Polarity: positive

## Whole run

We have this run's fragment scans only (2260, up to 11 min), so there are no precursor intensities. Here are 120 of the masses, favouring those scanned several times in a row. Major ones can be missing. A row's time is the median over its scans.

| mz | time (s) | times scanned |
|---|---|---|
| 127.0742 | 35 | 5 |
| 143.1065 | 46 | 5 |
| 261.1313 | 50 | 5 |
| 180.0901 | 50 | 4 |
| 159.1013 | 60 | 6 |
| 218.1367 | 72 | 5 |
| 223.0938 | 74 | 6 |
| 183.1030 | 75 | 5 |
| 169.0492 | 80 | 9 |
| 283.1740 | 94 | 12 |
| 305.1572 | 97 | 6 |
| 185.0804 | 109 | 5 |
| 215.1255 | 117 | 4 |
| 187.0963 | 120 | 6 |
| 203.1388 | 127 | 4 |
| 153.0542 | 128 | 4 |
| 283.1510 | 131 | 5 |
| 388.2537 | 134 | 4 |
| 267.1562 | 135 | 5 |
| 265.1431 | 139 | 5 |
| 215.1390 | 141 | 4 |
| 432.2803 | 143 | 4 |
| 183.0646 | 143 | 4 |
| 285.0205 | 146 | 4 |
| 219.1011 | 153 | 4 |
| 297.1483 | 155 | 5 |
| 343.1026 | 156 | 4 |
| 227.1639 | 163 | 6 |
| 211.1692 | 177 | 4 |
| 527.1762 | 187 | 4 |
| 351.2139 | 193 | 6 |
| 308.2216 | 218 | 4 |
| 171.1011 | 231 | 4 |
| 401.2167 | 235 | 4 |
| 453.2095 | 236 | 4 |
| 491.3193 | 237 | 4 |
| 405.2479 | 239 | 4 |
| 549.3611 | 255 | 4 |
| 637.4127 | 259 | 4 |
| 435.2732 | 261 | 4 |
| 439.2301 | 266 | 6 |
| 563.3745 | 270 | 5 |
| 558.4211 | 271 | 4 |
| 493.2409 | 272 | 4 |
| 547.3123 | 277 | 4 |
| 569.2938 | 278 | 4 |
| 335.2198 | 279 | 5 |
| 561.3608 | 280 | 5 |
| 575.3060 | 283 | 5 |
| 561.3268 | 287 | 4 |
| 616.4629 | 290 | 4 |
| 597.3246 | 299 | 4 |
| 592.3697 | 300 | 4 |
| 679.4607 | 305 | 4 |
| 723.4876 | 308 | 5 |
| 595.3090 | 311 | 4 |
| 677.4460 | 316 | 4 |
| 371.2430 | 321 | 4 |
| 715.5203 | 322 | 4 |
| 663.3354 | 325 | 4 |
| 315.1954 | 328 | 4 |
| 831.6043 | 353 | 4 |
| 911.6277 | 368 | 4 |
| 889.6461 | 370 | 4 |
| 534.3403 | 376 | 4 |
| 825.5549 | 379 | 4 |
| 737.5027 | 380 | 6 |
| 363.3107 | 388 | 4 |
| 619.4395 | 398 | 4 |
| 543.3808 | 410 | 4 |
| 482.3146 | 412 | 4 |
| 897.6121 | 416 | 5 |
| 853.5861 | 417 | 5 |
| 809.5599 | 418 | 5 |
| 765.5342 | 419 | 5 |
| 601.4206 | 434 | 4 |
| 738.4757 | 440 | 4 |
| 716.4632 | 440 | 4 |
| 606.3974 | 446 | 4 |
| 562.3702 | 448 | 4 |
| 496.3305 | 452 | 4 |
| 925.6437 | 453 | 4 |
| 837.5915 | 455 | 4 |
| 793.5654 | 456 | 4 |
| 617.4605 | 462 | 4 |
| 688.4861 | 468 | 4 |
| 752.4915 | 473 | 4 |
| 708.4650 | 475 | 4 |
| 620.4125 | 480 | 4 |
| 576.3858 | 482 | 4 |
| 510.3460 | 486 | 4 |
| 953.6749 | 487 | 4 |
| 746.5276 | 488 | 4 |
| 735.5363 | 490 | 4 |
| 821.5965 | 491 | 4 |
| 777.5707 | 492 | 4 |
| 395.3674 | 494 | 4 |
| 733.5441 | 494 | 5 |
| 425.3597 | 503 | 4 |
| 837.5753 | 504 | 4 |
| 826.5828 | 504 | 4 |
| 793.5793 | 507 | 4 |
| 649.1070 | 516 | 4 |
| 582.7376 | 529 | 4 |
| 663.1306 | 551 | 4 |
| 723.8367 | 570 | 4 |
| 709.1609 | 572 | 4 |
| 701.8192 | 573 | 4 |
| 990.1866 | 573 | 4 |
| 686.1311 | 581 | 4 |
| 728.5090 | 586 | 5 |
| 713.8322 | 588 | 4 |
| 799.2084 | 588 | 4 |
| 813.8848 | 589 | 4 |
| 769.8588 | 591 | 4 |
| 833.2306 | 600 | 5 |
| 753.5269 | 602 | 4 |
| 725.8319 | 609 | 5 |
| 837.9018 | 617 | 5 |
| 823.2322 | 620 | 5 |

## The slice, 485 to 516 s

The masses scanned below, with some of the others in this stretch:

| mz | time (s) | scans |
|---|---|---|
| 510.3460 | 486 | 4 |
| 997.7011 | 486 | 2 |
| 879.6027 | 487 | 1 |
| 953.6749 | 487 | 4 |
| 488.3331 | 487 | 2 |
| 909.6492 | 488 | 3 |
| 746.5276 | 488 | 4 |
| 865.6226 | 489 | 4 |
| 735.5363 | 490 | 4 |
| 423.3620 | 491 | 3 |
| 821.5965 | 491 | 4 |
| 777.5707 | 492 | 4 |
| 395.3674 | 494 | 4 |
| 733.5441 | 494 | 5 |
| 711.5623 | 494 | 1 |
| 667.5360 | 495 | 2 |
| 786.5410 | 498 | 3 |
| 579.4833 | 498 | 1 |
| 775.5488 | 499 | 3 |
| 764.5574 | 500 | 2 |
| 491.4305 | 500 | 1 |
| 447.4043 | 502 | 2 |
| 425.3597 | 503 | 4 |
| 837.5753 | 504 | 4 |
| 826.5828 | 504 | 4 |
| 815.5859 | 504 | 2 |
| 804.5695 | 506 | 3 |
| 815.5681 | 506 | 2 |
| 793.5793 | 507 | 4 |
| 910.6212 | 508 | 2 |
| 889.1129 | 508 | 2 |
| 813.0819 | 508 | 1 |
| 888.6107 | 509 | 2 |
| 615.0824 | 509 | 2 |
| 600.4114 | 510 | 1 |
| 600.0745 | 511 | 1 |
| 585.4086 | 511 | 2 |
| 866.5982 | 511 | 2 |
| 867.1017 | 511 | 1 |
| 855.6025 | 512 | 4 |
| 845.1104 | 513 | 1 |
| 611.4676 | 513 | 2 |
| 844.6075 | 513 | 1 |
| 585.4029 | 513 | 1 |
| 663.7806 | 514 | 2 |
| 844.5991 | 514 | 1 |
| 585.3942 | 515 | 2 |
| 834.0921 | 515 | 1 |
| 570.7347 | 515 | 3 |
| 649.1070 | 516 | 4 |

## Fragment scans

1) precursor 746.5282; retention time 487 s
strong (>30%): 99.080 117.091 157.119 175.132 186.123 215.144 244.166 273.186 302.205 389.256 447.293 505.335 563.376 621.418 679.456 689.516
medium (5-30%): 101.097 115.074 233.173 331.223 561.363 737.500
Low-mass fragments fit 117.091 C6H13O2+. No confident formula. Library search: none.

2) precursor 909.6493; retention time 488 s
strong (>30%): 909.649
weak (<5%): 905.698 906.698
Tentative composition C46H94NaO15+. This ion alone may not settle the call.

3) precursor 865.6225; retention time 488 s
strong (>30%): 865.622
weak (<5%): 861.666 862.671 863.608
Tentative composition C44H90NaO14+. This ion alone may not settle the call.

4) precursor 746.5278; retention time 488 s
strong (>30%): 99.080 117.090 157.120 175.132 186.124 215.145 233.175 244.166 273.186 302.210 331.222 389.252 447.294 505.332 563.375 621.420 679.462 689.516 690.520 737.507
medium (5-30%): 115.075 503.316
Low-mass fragments fit 115.075 C6H11O2+. No confident formula. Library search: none.

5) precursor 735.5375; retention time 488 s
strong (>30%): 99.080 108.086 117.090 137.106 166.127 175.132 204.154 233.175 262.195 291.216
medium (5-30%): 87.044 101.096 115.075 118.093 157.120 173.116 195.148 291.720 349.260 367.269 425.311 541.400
Low-mass fragments fit 115.075 C6H11O2+, 99.080 C6H11O+, 87.044 C4H7O2+. No confident formula. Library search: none.

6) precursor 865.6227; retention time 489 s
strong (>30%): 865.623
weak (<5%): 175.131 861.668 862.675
Tentative composition C44H90NaO14+. This ion alone may not settle the call.

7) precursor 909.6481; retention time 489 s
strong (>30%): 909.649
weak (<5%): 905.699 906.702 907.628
Tentative composition C46H94NaO15+. This ion alone may not settle the call.

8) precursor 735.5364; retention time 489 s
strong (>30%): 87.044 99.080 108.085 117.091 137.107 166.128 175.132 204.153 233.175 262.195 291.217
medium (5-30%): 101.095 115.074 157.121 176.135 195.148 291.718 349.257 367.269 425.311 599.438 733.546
Low-mass fragments fit 137.107 C8H13N2+, 87.044 C4H7O2+. No confident formula. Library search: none.

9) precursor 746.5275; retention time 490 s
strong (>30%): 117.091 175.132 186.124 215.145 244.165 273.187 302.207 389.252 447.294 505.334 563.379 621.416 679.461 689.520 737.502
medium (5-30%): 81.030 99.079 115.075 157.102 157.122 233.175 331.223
Low-mass fragments fit 117.091 C6H13O2+. No confident formula. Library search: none.

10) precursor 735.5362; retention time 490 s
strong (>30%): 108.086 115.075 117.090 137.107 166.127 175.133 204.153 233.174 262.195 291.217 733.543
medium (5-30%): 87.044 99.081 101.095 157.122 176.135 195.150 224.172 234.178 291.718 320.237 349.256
Low-mass fragments fit 137.107 C8H13N2+, 99.081 C6H11O+, 87.044 C4H7O2+. No confident formula. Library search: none.

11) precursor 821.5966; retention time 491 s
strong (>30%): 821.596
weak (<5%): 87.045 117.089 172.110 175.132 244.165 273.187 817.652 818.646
Tentative composition C42H86NaO13+. This ion alone may not settle the call.

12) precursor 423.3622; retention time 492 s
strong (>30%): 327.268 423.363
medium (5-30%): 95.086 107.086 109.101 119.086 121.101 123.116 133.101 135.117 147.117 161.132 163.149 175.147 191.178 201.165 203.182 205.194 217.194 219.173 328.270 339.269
Likely formula C30H46O ([M+H]+, ion C30H47O+). (p = 0.84).
Peak formulas, by exact mass:
95.086: C7H11+
107.086: C8H11+
109.101: C8H13+
119.086: C9H11+
121.101: C9H13+
123.116: C9H15+
133.101: C10H13+
135.117: C10H15+
147.117: C11H15+
161.132: C12H17+
163.149: C12H19+
175.147: C13H19+
191.178: C14H23+
217.194: C16H25+
219.173: C15H23O+
327.268: C23H35O+ (C7H12 lost)
339.269: C24H35O+ (C6H12 lost)
423.363: C30H47O+ (precursor)

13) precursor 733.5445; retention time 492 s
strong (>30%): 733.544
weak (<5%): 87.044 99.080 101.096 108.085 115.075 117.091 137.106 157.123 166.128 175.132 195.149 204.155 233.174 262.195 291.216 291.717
Likely formula C38H78O11 ([M+Na]+, ion C38H78NaO11+). This ion alone may not settle the call. (p = 0.81).
Peak formulas, by exact mass:
87.044: C4H7O2+
99.080: C6H11O+
101.096: C6H13O+
115.075: C6H11O2+
117.091: C6H13O2+
157.123: C9H17O2+
175.132: C9H19O3+
233.174: C12H25O4+
291.216: C15H31O5+
733.544: C38H78NaO11+ (precursor)

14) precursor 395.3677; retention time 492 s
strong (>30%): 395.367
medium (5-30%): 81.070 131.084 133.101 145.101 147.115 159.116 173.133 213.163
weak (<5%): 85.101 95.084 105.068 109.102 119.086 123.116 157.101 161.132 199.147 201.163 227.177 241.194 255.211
Tentative composition C29H47+. (p = 0.88).
Peak formulas, by exact mass:
81.070: C6H9+
85.101: C6H13+
95.084: C7H11+
119.086: C9H11+
123.116: C9H15+
131.084: C10H11+
133.101: C10H13+
145.101: C11H13+
157.101: C12H13+
159.116: C12H15+
161.132: C12H17+
173.133: C13H17+
201.163: C15H21+
213.163: C16H21+
241.194: C18H25+
255.211: C19H27+
395.367: C29H47+ (precursor)
Candidates, with the chance of each:
Ikshusterol, CCC(CCC(C)C1CCC2C3C(O)C=C4CC(O)CCC4(C)C3CCC12C)C(C)C as [M+H-2H2O]+: 0.19
Stigmast-4-ene-3,6-diol, CCC(CCC(C)C1CCC2C3CC(O)C4=CC(O)CCC4(C)C3CCC12C)C(C)C as [M+H-2H2O]+: 0.04
CCC(CCC(C)C1CCC2C3C=CC4=CC=CCC4(C)C3CCC12C)C(C)C as [M+H]+: 0.04
other: 0.73

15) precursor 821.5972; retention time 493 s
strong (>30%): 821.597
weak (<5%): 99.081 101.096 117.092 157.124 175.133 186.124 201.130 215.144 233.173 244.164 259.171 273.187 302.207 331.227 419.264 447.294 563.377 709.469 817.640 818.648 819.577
Tentative composition C42H86NaO13+. This ion alone may not settle the call. (p = 0.79).
Peak formulas, by exact mass:
99.081: C6H11O+
101.096: C6H13O+
117.092: C6H13O2+
175.133: C9H19O3+
331.227: C21H31O3+
419.264: C21H39O8+
447.294: C23H43O8+
563.377: C27H56NaO10+
709.469: C34H70NaO13+
821.597: C42H86NaO13+ (precursor)

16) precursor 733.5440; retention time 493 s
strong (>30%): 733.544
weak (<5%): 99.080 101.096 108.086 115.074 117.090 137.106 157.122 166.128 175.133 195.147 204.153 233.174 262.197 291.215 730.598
[M+Na]+ of C38H78O11; a weak lead is CCCCCCCCCCCCCCCCCCOCCOCCOCCOCCOCCOCCOCCOCCOCCOCCO or something close to it. (p = 0.50). Likely class: Organooxygen compounds. This ion alone may not settle the call.
Peak formulas, by exact mass:
99.080: C6H11O+
101.096: C6H13O+
115.074: C6H11O2+
117.090: C6H13O2+
157.122: C9H17O2+
175.133: C9H19O3+
233.174: C12H25O4+
291.215: C15H31O5+
733.544: C38H78NaO11+ (precursor)

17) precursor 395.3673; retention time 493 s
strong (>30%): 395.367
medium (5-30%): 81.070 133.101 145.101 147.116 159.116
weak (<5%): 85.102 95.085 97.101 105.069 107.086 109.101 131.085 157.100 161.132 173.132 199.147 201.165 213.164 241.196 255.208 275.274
Tentative composition C29H47+. (p = 0.88). Likely class: Steroids and steroid derivatives.
Peak formulas, by exact mass:
81.070: C6H9+
85.102: C6H13+
95.085: C7H11+
97.101: C7H13+
105.069: C8H9+
107.086: C8H11+
109.101: C8H13+
131.085: C10H11+
133.101: C10H13+
145.101: C11H13+
147.116: C11H15+
157.100: C12H13+
159.116: C12H15+
161.132: C12H17+
173.132: C13H17+
213.164: C16H21+
241.196: C18H25+
275.274: C20H35+
395.367: C29H47+ (precursor)
Candidates, with the chance of each:
Ikshusterol, CCC(CCC(C)C1CCC2C3C(O)C=C4CC(O)CCC4(C)C3CCC12C)C(C)C as [M+H-2H2O]+: 0.19
Stigmast-4-ene-3,6-diol, CCC(CCC(C)C1CCC2C3CC(O)C4=CC(O)CCC4(C)C3CCC12C)C(C)C as [M+H-2H2O]+: 0.04
CCC(CCC(C)C1CCC2C3C=CC4=CC=CCC4(C)C3CCC12C)C(C)C as [M+H]+: 0.04
other: 0.73

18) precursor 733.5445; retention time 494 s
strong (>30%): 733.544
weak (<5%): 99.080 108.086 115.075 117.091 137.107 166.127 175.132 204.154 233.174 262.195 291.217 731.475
[M+Na]+ of C38H78O11; a weak lead is CCCCCCCCCCCCCCCCCCOCCOCCOCCOCCOCCOCCOCCOCCOCCOCCO or something close to it. (p = 0.50). Likely class: Organooxygen compounds. This ion alone may not settle the call.
Peak formulas, by exact mass:
99.080: C6H11O+
115.075: C6H11O2+
117.091: C6H13O2+
175.132: C9H19O3+
233.174: C12H25O4+
291.217: C15H31O5+
733.544: C38H78NaO11+ (precursor)

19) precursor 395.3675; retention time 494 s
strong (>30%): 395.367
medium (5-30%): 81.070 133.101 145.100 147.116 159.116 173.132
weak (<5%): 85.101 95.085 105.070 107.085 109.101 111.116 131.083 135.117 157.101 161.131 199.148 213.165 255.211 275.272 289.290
Tentative composition C29H47+. (p = 0.88). Likely class: Steroids and steroid derivatives.
Peak formulas, by exact mass:
81.070: C6H9+
85.101: C6H13+
95.085: C7H11+
105.070: C8H9+
107.085: C8H11+
109.101: C8H13+
111.116: C8H15+
133.101: C10H13+
135.117: C10H15+
145.100: C11H13+
147.116: C11H15+
157.101: C12H13+
159.116: C12H15+
161.131: C12H17+
173.132: C13H17+
199.148: C15H19+
255.211: C19H27+
275.272: C20H35+
395.367: C29H47+ (precursor)
Candidates, with the chance of each:
Ikshusterol, CCC(CCC(C)C1CCC2C3C(O)C=C4CC(O)CCC4(C)C3CCC12C)C(C)C as [M+H-2H2O]+: 0.19
Stigmast-4-ene-3,6-diol, CCC(CCC(C)C1CCC2C3CC(O)C4=CC(O)CCC4(C)C3CCC12C)C(C)C as [M+H-2H2O]+: 0.04
CCC(CCC(C)C1CCC2C3C=CC4=CC=CCC4(C)C3CCC12C)C(C)C as [M+H]+: 0.04
other: 0.73

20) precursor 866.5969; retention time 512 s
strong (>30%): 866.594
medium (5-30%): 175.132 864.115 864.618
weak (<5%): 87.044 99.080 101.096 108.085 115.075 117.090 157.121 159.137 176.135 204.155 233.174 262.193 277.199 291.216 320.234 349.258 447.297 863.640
Low-mass fragments fit 115.075 C6H11O2+, 99.080 C6H11O+, 87.044 C4H7O2+. No confident formula. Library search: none.

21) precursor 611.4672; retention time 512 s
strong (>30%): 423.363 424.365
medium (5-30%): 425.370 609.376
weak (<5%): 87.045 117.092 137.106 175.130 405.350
Tentative composition C39H63O5+. A better scan would help confirm this. (p = 0.82).
Peak formulas, by exact mass:
423.363: C30H47O+

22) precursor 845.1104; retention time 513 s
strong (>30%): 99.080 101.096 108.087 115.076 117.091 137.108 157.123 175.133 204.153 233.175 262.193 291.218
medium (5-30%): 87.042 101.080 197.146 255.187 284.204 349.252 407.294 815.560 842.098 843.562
Low-mass fragments fit 157.123 C9H17O2+, 137.108 C8H13N2+, 117.091 C6H13O2+, 115.076 C6H11O2+. No confident formula. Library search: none.

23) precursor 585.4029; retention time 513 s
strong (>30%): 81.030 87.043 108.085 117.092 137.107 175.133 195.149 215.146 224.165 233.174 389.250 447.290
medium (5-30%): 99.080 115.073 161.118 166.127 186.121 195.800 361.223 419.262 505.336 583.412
Low-mass fragments fit 137.107 C8H13N2+, 99.080 C6H11O+, 87.043 C4H7O2+. No confident formula. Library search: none.

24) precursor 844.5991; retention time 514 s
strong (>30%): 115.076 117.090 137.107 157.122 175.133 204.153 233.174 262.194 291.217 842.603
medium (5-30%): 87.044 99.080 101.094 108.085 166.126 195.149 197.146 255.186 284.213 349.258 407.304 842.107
Low-mass fragments fit 137.107 C8H13N2+, 115.076 C6H11O2+, 99.080 C6H11O+, 87.044 C4H7O2+. No confident formula. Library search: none.

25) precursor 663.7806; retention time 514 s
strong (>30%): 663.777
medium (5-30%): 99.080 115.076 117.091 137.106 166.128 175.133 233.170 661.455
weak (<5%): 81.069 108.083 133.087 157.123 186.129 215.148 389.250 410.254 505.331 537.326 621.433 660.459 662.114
Low-mass fragments fit 157.123 C9H17O2+, 117.091 C6H13O2+. No confident formula. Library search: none.

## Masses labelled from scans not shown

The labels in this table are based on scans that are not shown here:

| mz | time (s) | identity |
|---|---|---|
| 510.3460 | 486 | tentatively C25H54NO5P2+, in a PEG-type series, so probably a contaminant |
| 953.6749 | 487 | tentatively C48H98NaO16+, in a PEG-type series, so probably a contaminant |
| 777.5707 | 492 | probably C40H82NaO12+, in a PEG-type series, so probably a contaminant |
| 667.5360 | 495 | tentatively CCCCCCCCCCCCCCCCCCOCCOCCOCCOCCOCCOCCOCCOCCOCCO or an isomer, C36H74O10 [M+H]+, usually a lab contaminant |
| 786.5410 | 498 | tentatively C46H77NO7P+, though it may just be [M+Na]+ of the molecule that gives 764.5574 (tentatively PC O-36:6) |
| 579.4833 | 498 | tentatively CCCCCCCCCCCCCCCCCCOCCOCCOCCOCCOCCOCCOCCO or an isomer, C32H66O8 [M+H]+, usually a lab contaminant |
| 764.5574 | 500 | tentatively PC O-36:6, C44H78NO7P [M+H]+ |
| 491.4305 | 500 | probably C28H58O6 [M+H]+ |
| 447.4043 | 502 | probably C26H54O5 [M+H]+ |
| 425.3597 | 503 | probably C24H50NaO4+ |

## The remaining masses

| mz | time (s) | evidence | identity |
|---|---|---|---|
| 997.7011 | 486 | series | likely an ethoxylated polymer, one of a series 44.026 Da apart in neutral mass |
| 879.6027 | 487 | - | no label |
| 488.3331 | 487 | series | likely an ethoxylated polymer, one of a series 44.026 Da apart in neutral mass |
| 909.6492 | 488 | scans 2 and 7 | tentatively C46H94NaO15+, in a PEG-type series, so probably a contaminant |
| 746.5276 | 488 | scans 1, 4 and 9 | no label |
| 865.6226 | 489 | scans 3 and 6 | tentatively C44H90NaO14+, in a PEG-type series, so probably a contaminant |
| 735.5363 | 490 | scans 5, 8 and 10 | no label |
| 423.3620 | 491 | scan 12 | probably C30H46O [M+H]+ |
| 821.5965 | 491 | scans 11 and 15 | tentatively C42H86NaO13+, in a PEG-type series, so probably a contaminant |
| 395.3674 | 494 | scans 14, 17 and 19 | tentatively C29H47+ |
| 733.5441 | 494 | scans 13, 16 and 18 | tentatively CCCCCCCCCCCCCCCCCCOCCOCCOCCOCCOCCOCCOCCOCCOCCOCCO or an isomer, C38H78O11 [M+Na]+, usually a lab contaminant |
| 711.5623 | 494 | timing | probably [M+H]+ of the molecule that gives 733.5441 (C38H78O11), usually a lab contaminant |
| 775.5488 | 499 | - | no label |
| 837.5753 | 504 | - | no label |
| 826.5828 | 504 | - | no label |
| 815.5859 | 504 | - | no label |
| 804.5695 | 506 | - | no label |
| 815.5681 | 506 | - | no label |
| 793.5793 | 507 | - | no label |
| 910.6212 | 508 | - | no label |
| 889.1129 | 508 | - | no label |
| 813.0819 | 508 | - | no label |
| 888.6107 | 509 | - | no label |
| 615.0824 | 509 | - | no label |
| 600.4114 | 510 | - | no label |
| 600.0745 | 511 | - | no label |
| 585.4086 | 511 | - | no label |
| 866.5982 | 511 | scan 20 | no label |
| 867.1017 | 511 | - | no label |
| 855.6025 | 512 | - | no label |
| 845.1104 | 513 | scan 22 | no label |
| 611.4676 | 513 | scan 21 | tentatively C39H63O5+ |
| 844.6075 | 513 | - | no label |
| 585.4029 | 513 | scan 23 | no label |
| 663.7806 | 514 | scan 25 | no label |
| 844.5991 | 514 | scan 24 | no label |
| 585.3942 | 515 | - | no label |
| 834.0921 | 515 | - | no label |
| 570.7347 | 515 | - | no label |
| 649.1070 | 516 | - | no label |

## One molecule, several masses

- At 494 s, 2 masses probably come from one molecule, tentatively CCCCCCCCCCCCCCCCCCOCCOCCOCCOCCOCCOCCOCCOCCOCCOCCO or an isomer (C38H78O11), usually a lab contaminant: 733.5441 [M+Na]+ and 711.5623 [M+H]+.